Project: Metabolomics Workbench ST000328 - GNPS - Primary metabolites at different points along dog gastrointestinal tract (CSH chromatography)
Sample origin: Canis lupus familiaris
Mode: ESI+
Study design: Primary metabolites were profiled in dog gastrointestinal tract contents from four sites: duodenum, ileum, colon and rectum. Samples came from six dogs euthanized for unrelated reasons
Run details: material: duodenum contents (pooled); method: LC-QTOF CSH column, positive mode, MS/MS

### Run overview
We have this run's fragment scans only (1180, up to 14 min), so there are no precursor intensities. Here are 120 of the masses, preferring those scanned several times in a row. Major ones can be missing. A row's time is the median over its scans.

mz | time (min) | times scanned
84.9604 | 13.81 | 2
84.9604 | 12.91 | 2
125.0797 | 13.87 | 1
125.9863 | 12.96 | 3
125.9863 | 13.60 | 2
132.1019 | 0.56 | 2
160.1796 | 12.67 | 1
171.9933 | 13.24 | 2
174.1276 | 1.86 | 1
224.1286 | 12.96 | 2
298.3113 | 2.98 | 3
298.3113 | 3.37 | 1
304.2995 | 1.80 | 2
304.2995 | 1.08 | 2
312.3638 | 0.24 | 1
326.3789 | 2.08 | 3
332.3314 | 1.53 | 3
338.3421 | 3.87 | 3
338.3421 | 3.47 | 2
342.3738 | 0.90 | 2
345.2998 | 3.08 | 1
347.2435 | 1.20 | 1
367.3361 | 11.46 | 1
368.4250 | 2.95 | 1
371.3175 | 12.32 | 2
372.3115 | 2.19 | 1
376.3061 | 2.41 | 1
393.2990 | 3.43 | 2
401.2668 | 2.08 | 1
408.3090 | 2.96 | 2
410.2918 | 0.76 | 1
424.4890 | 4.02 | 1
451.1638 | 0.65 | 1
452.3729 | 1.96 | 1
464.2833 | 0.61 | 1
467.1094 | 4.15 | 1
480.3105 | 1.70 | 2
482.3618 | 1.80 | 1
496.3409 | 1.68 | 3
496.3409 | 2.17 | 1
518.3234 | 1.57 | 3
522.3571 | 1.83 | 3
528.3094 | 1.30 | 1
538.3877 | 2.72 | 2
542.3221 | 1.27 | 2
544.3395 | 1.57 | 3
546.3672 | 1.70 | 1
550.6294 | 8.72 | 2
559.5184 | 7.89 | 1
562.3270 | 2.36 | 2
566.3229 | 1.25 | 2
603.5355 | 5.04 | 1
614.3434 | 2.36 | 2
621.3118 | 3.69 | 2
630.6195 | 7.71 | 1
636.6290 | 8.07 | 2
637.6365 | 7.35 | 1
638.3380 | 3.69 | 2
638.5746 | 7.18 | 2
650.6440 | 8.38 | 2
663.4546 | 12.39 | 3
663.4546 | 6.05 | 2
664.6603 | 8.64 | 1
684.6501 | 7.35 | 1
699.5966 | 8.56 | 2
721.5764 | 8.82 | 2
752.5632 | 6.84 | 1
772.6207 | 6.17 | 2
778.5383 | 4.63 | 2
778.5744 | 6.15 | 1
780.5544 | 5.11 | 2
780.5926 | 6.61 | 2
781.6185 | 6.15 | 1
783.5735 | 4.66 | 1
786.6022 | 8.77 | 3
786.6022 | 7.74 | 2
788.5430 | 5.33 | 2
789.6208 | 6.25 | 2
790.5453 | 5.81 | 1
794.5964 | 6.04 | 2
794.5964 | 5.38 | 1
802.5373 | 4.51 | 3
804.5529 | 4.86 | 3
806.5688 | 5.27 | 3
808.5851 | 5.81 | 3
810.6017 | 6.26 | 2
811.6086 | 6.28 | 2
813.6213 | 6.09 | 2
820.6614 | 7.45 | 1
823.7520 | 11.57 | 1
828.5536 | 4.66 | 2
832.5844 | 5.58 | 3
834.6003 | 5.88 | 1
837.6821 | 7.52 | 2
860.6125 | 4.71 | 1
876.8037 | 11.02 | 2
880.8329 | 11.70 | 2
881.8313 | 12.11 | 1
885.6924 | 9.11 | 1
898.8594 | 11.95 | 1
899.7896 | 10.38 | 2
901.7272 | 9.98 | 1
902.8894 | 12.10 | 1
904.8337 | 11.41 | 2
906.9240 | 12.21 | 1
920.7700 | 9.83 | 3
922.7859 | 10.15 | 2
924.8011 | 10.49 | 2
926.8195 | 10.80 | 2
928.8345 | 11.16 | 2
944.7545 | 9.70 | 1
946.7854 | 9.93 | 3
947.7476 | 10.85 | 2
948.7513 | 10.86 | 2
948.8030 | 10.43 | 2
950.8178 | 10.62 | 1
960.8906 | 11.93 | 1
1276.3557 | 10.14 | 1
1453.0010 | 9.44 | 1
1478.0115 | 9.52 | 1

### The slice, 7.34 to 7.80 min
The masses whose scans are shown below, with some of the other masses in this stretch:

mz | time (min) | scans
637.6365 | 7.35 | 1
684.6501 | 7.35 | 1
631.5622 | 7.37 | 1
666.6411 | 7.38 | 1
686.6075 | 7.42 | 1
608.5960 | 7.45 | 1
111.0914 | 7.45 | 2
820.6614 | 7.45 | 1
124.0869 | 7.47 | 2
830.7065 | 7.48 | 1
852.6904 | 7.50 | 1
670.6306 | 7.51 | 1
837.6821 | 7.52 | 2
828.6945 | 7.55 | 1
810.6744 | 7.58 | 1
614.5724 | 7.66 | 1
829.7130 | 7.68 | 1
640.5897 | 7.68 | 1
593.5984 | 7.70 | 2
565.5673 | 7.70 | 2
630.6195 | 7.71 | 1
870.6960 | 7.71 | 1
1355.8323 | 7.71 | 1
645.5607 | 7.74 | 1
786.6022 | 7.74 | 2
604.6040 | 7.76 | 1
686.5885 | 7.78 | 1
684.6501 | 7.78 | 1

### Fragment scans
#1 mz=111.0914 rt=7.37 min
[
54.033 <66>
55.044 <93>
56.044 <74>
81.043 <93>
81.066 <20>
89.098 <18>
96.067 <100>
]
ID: Tentative composition C6H11N2+.

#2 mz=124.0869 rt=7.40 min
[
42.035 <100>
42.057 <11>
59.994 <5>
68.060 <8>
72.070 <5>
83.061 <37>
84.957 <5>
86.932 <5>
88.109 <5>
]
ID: Composition C6H10N3+; not identified further. A better scan would help confirm this. Some main peaks are unassigned, so the spectrum may be mixed.

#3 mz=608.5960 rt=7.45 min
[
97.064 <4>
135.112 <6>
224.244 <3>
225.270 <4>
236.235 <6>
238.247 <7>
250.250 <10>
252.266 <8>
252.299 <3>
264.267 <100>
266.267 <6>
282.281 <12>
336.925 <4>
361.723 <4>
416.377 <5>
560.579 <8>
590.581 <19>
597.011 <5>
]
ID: Fragments are those of a ceramide. Mass fits Cer 18:1;O2/21:0, C39H77NO3, as [M+H]+.
Fragment ions: 97.064 C6H9O+ | 282.281 C18H36NO+ | 560.579 C38H74NO+ loss of CH4O2

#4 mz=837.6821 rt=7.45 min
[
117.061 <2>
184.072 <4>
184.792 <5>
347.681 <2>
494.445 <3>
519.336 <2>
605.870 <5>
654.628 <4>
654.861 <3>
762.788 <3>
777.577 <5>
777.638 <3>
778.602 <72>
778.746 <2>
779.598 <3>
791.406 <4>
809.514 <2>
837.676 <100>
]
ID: Tentative composition C47H95N2NaO6P+.

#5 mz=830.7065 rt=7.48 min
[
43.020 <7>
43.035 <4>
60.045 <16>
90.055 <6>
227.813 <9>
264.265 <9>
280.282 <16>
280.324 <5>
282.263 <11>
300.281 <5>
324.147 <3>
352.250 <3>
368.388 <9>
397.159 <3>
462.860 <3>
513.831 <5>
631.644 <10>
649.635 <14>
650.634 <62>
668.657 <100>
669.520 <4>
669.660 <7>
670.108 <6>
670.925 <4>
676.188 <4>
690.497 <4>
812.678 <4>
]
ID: Probably HexCer 42:0;O3, C48H95NO9, as [M+H]+.
Fragment ions: 60.045 C2H6NO+ | 90.055 C3H8NO2+ | 368.388 C24H50NO+ | 650.634 C46H82O+• | 668.657 C42H86NO4+

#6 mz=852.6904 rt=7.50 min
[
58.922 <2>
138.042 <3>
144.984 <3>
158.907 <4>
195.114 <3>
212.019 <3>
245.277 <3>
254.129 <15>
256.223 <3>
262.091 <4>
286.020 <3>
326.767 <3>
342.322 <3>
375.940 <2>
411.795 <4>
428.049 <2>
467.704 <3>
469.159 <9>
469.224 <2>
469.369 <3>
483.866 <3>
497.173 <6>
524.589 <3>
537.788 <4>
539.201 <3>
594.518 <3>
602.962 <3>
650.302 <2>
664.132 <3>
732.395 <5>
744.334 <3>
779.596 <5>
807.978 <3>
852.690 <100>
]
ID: Appears at about the same time as scan 5, and together they fit one molecule, C48H95NO9, as [M+H]+ there and [M+Na]+ here. The ion is then C48H95NNaO9+.

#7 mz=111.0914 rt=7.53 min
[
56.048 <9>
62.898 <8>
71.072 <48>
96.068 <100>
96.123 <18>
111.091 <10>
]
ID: Tentative composition C6H11N2+.

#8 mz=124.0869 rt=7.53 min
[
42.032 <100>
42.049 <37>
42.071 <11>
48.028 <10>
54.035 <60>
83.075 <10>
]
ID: Composition C6H10N3+; not identified further. Some main peaks are unassigned, so the spectrum may be mixed.

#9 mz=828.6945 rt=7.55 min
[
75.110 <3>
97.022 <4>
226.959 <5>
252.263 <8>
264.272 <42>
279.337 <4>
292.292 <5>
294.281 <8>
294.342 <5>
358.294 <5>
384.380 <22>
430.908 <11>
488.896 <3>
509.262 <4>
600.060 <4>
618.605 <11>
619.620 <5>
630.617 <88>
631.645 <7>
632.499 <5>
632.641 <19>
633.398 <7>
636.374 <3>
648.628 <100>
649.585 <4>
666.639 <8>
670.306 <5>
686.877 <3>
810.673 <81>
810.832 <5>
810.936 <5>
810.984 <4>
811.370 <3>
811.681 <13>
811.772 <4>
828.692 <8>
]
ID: Tentative composition C48H94NO9+. This spectrum alone may not be enough to confirm it.

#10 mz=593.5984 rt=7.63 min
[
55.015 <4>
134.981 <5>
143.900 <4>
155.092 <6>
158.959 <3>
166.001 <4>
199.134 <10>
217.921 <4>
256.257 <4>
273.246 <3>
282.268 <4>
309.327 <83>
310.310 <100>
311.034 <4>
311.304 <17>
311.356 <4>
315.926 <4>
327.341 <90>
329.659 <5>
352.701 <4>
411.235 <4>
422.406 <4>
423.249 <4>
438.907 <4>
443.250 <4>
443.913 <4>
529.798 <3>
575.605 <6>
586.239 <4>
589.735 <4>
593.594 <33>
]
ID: [M+H]+ of C38H76N2O2; a weak lead is CCCCCCCCCCCCCCCCCC(=O)NCCNC(=O)CCCCCCCCCCCCCCCCC or something close to it. A better scan would help confirm this.
Fragment ions: 309.327 C20H41N2+ | 310.310 C20H40NO+ | 311.304 C19H39N2O+ | 593.594 C38H77N2O2+ precursor

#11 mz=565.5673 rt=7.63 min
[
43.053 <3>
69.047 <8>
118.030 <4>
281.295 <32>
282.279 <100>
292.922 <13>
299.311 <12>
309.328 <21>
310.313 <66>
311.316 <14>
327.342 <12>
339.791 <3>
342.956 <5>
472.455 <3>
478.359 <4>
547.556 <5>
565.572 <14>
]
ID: [M+H]+ of C36H72N2O2; a weak lead is N-[2-(hexadecanoylamino)ethyl]octadecanamide, CCCCCCCCCCCCCCCCCC(=O)NCCNC(=O)CCCCCCCCCCCCCCC or something close to it. A better scan would help confirm this.
Fragment ions: 281.295 C18H37N2+ | 282.279 C18H36NO+ | 309.328 C20H41N2+ | 547.556 C36H71N2O+ loss of H2O | 565.572 C36H73N2O2+ precursor

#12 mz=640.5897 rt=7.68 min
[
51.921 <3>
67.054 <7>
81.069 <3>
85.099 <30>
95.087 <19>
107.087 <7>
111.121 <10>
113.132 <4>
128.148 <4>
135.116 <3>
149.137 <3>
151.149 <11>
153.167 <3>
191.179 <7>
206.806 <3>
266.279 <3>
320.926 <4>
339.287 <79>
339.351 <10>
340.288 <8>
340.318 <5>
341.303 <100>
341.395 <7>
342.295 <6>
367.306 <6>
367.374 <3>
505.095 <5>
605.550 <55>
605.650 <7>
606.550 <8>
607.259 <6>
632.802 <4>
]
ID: DG 18:0_18:1, C39H74O5, [M+NH4]+; diacylglycerol by its class-specific fragments.
Fragment ions: 67.054 C5H7+ | 151.149 C11H19+ | 191.179 C14H23+ | 341.303 C21H41O3+ | 605.550 C39H73O4+ loss of H2O + NH3

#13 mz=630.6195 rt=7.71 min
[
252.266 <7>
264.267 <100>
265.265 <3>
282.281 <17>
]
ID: [M+H-H2O]+ of Cer 18:1;O2/24:1, C42H81NO3 (rule-based lipid annotation).
Fragment ions: 264.267 C18H34N+ | 282.281 C18H36NO+

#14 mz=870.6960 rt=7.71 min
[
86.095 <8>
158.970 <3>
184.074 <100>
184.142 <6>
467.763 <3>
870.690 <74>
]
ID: phosphatidylcholine; PC 42:2; C50H96NO8P; [M+H]+.
Fragment ions: 184.074 C5H15NO4P+ | 870.690 C50H97NO8P+ precursor

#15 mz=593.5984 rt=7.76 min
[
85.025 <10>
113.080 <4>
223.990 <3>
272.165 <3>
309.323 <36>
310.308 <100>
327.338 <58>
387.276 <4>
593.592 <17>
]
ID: Composition C38H77N2O2+; not identified further. A better scan would help confirm this.

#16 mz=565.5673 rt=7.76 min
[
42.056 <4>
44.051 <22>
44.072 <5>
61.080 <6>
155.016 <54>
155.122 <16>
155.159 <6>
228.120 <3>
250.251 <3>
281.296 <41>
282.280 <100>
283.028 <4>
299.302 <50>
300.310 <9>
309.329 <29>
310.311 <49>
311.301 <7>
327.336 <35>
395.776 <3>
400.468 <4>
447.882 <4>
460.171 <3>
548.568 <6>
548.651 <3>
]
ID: Ion C36H73N2O2+, likely [M+H]+ of C36H72N2O2; structure open.
Candidates for C36H72N2O2 [M+H]+, with the chance of each: N-[2-(hexadecanoylamino)ethyl]octadecanamide, CCCCCCCCCCCCCCCCCC(=O)NCCNC(=O)CCCCCCCCCCCCCCC: 37% | N-[4-(hexadecanoylamino)butyl]hexadecanamide, CCCCCCCCCCCCCCCC(=O)NCCCCNC(=O)CCCCCCCCCCCCCCC: 9% | other: 54%
Fragment ions: 281.296 C18H37N2+ | 282.280 C18H36NO+ | 310.311 C20H40NO+ | 327.336 C20H43N2O+

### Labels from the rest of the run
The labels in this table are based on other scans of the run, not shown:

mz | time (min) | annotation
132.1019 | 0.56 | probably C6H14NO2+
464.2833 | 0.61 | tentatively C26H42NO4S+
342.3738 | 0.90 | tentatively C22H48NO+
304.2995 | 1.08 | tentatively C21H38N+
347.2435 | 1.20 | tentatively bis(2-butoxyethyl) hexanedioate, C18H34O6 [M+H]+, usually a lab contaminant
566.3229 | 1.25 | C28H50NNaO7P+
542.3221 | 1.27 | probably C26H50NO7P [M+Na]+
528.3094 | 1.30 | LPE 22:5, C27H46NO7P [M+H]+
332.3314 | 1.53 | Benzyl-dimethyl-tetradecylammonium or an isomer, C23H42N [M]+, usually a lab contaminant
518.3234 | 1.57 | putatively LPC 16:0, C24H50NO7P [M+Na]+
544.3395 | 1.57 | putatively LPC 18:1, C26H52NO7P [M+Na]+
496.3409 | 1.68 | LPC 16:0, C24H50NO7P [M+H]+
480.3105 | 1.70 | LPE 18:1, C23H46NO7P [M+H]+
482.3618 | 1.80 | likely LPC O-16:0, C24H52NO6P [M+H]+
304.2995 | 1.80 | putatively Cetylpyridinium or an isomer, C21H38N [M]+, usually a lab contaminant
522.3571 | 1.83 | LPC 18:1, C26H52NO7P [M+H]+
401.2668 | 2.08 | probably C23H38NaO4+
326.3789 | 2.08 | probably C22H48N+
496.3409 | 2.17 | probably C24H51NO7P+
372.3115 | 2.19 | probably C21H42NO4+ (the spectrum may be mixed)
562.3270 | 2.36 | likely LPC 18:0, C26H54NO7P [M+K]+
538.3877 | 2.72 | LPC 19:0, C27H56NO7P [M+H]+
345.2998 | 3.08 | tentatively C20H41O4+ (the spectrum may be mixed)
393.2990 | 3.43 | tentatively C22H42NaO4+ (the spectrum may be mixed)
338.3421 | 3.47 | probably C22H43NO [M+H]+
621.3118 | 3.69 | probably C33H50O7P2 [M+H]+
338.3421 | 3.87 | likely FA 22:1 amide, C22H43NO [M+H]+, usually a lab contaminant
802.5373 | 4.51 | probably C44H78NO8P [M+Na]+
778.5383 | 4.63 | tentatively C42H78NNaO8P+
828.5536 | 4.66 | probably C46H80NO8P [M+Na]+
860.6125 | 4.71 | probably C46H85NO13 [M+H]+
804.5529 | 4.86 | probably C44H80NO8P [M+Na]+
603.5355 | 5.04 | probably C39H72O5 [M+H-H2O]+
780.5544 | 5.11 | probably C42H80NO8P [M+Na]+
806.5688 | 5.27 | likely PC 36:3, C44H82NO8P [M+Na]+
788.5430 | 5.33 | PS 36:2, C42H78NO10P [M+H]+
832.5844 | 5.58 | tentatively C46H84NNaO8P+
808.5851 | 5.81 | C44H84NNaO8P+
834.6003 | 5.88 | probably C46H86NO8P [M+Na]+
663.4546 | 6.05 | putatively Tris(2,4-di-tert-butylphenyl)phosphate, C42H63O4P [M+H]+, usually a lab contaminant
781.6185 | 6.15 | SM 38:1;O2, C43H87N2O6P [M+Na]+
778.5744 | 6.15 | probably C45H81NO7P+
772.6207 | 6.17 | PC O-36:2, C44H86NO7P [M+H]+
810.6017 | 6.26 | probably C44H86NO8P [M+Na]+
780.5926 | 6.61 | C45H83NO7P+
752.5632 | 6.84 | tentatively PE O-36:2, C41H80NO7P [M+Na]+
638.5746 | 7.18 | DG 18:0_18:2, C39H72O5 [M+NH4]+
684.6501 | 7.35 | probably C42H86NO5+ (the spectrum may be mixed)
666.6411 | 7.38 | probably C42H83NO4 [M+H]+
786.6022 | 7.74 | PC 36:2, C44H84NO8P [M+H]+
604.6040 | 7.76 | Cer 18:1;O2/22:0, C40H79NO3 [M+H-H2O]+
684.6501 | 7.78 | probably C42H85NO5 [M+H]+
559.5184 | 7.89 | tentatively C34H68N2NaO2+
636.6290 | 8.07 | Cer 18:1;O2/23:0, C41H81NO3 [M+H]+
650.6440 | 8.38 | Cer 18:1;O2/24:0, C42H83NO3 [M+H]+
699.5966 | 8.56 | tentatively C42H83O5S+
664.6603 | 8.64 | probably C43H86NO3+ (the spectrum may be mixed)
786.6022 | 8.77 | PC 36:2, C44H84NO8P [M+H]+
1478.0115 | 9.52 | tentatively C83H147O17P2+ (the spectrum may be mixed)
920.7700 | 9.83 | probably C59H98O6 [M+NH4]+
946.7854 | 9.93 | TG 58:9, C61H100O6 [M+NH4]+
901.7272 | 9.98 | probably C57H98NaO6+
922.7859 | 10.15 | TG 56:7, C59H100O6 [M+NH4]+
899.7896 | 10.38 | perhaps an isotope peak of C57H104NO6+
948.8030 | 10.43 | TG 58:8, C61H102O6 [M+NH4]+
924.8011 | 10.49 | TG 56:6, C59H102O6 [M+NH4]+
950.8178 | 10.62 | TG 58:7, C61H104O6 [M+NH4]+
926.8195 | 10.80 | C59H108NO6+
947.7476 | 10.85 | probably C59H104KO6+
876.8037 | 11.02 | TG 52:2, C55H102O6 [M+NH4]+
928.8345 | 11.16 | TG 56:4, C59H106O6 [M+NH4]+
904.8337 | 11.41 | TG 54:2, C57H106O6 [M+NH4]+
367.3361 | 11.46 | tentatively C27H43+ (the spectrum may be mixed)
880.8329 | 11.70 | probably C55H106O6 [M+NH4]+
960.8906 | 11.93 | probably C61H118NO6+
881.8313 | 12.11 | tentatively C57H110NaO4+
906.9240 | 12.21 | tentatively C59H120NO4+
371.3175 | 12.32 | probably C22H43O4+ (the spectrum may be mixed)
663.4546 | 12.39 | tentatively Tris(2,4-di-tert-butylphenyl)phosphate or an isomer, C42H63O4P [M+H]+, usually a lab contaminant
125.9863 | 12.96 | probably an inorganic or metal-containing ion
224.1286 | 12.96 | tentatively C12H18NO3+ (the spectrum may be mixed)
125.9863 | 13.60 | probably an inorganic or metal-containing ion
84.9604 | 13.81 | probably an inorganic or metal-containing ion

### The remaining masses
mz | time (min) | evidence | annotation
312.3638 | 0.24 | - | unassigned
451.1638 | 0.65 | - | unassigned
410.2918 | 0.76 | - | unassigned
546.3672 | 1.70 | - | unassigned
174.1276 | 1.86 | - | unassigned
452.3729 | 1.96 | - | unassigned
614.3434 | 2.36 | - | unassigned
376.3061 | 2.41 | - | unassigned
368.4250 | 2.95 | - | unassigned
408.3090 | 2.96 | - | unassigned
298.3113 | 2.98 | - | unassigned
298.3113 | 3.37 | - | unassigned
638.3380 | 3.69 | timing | probably [M+NH4]+ of the molecule that gives 621.3118 (C33H50O7P2)
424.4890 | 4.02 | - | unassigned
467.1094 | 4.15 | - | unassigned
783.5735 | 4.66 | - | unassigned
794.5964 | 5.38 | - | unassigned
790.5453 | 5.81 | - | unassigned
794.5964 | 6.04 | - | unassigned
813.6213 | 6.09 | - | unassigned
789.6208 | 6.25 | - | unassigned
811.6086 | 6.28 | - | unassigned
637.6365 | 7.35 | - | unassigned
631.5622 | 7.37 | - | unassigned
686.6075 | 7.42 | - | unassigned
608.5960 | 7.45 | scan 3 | Cer 18:1;O2/21:0, C39H77NO3 [M+H]+
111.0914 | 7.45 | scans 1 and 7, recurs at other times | tentatively C6H11N2+ (perhaps background, or a peak's tail)
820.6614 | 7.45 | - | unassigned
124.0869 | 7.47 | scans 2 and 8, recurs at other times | probably C6H10N3+ (the spectrum may be mixed) (perhaps background, or a peak's tail)
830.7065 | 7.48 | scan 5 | likely HexCer 42:0;O3, C48H95NO9 [M+H]+
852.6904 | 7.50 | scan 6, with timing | probably [M+Na]+ of the molecule that gives 830.7065 (likely HexCer 42:0;O3)
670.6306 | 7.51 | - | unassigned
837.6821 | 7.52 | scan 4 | tentatively C47H95N2NaO6P+
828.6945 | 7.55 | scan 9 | tentatively C48H94NO9+
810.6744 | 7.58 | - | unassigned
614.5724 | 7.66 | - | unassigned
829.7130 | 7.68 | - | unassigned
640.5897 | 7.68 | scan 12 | DG 18:0_18:1, C39H74O5 [M+NH4]+
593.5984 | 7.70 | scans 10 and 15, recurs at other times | tentatively CCCCCCCCCCCCCCCCCC(=O)NCCNC(=O)CCCCCCCCCCCCCCCCC or an isomer, C38H76N2O2 [M+H]+, usually a lab contaminant (perhaps background, or a peak's tail)
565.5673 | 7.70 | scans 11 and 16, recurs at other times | tentatively N-[2-(hexadecanoylamino)ethyl]octadecanamide or an isomer, C36H72N2O2 [M+H]+, usually a lab contaminant (perhaps background, or a peak's tail)
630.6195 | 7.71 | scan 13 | Cer 18:1;O2/24:1, C42H81NO3 [M+H-H2O]+
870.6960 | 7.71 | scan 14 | PC 42:2, C50H96NO8P [M+H]+
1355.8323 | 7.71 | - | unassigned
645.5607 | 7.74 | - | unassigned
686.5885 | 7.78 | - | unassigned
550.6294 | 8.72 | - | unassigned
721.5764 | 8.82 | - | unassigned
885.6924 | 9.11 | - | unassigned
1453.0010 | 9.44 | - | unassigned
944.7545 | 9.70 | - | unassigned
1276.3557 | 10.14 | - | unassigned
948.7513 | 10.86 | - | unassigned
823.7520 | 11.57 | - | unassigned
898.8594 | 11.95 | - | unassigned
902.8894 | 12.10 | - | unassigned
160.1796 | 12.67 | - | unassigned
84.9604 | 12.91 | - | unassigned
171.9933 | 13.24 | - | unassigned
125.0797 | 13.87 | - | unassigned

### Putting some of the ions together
- At 3.69 min, 2 masses probably come from one molecule, C33H50O7P2: 621.3118 [M+H]+ and 638.3380 [M+NH4]+.
- At 7.48 min, 2 masses probably come from one molecule, likely HexCer 42:0;O3 (C48H95NO9): 830.7065 [M+H]+ and 852.6904 [M+Na]+.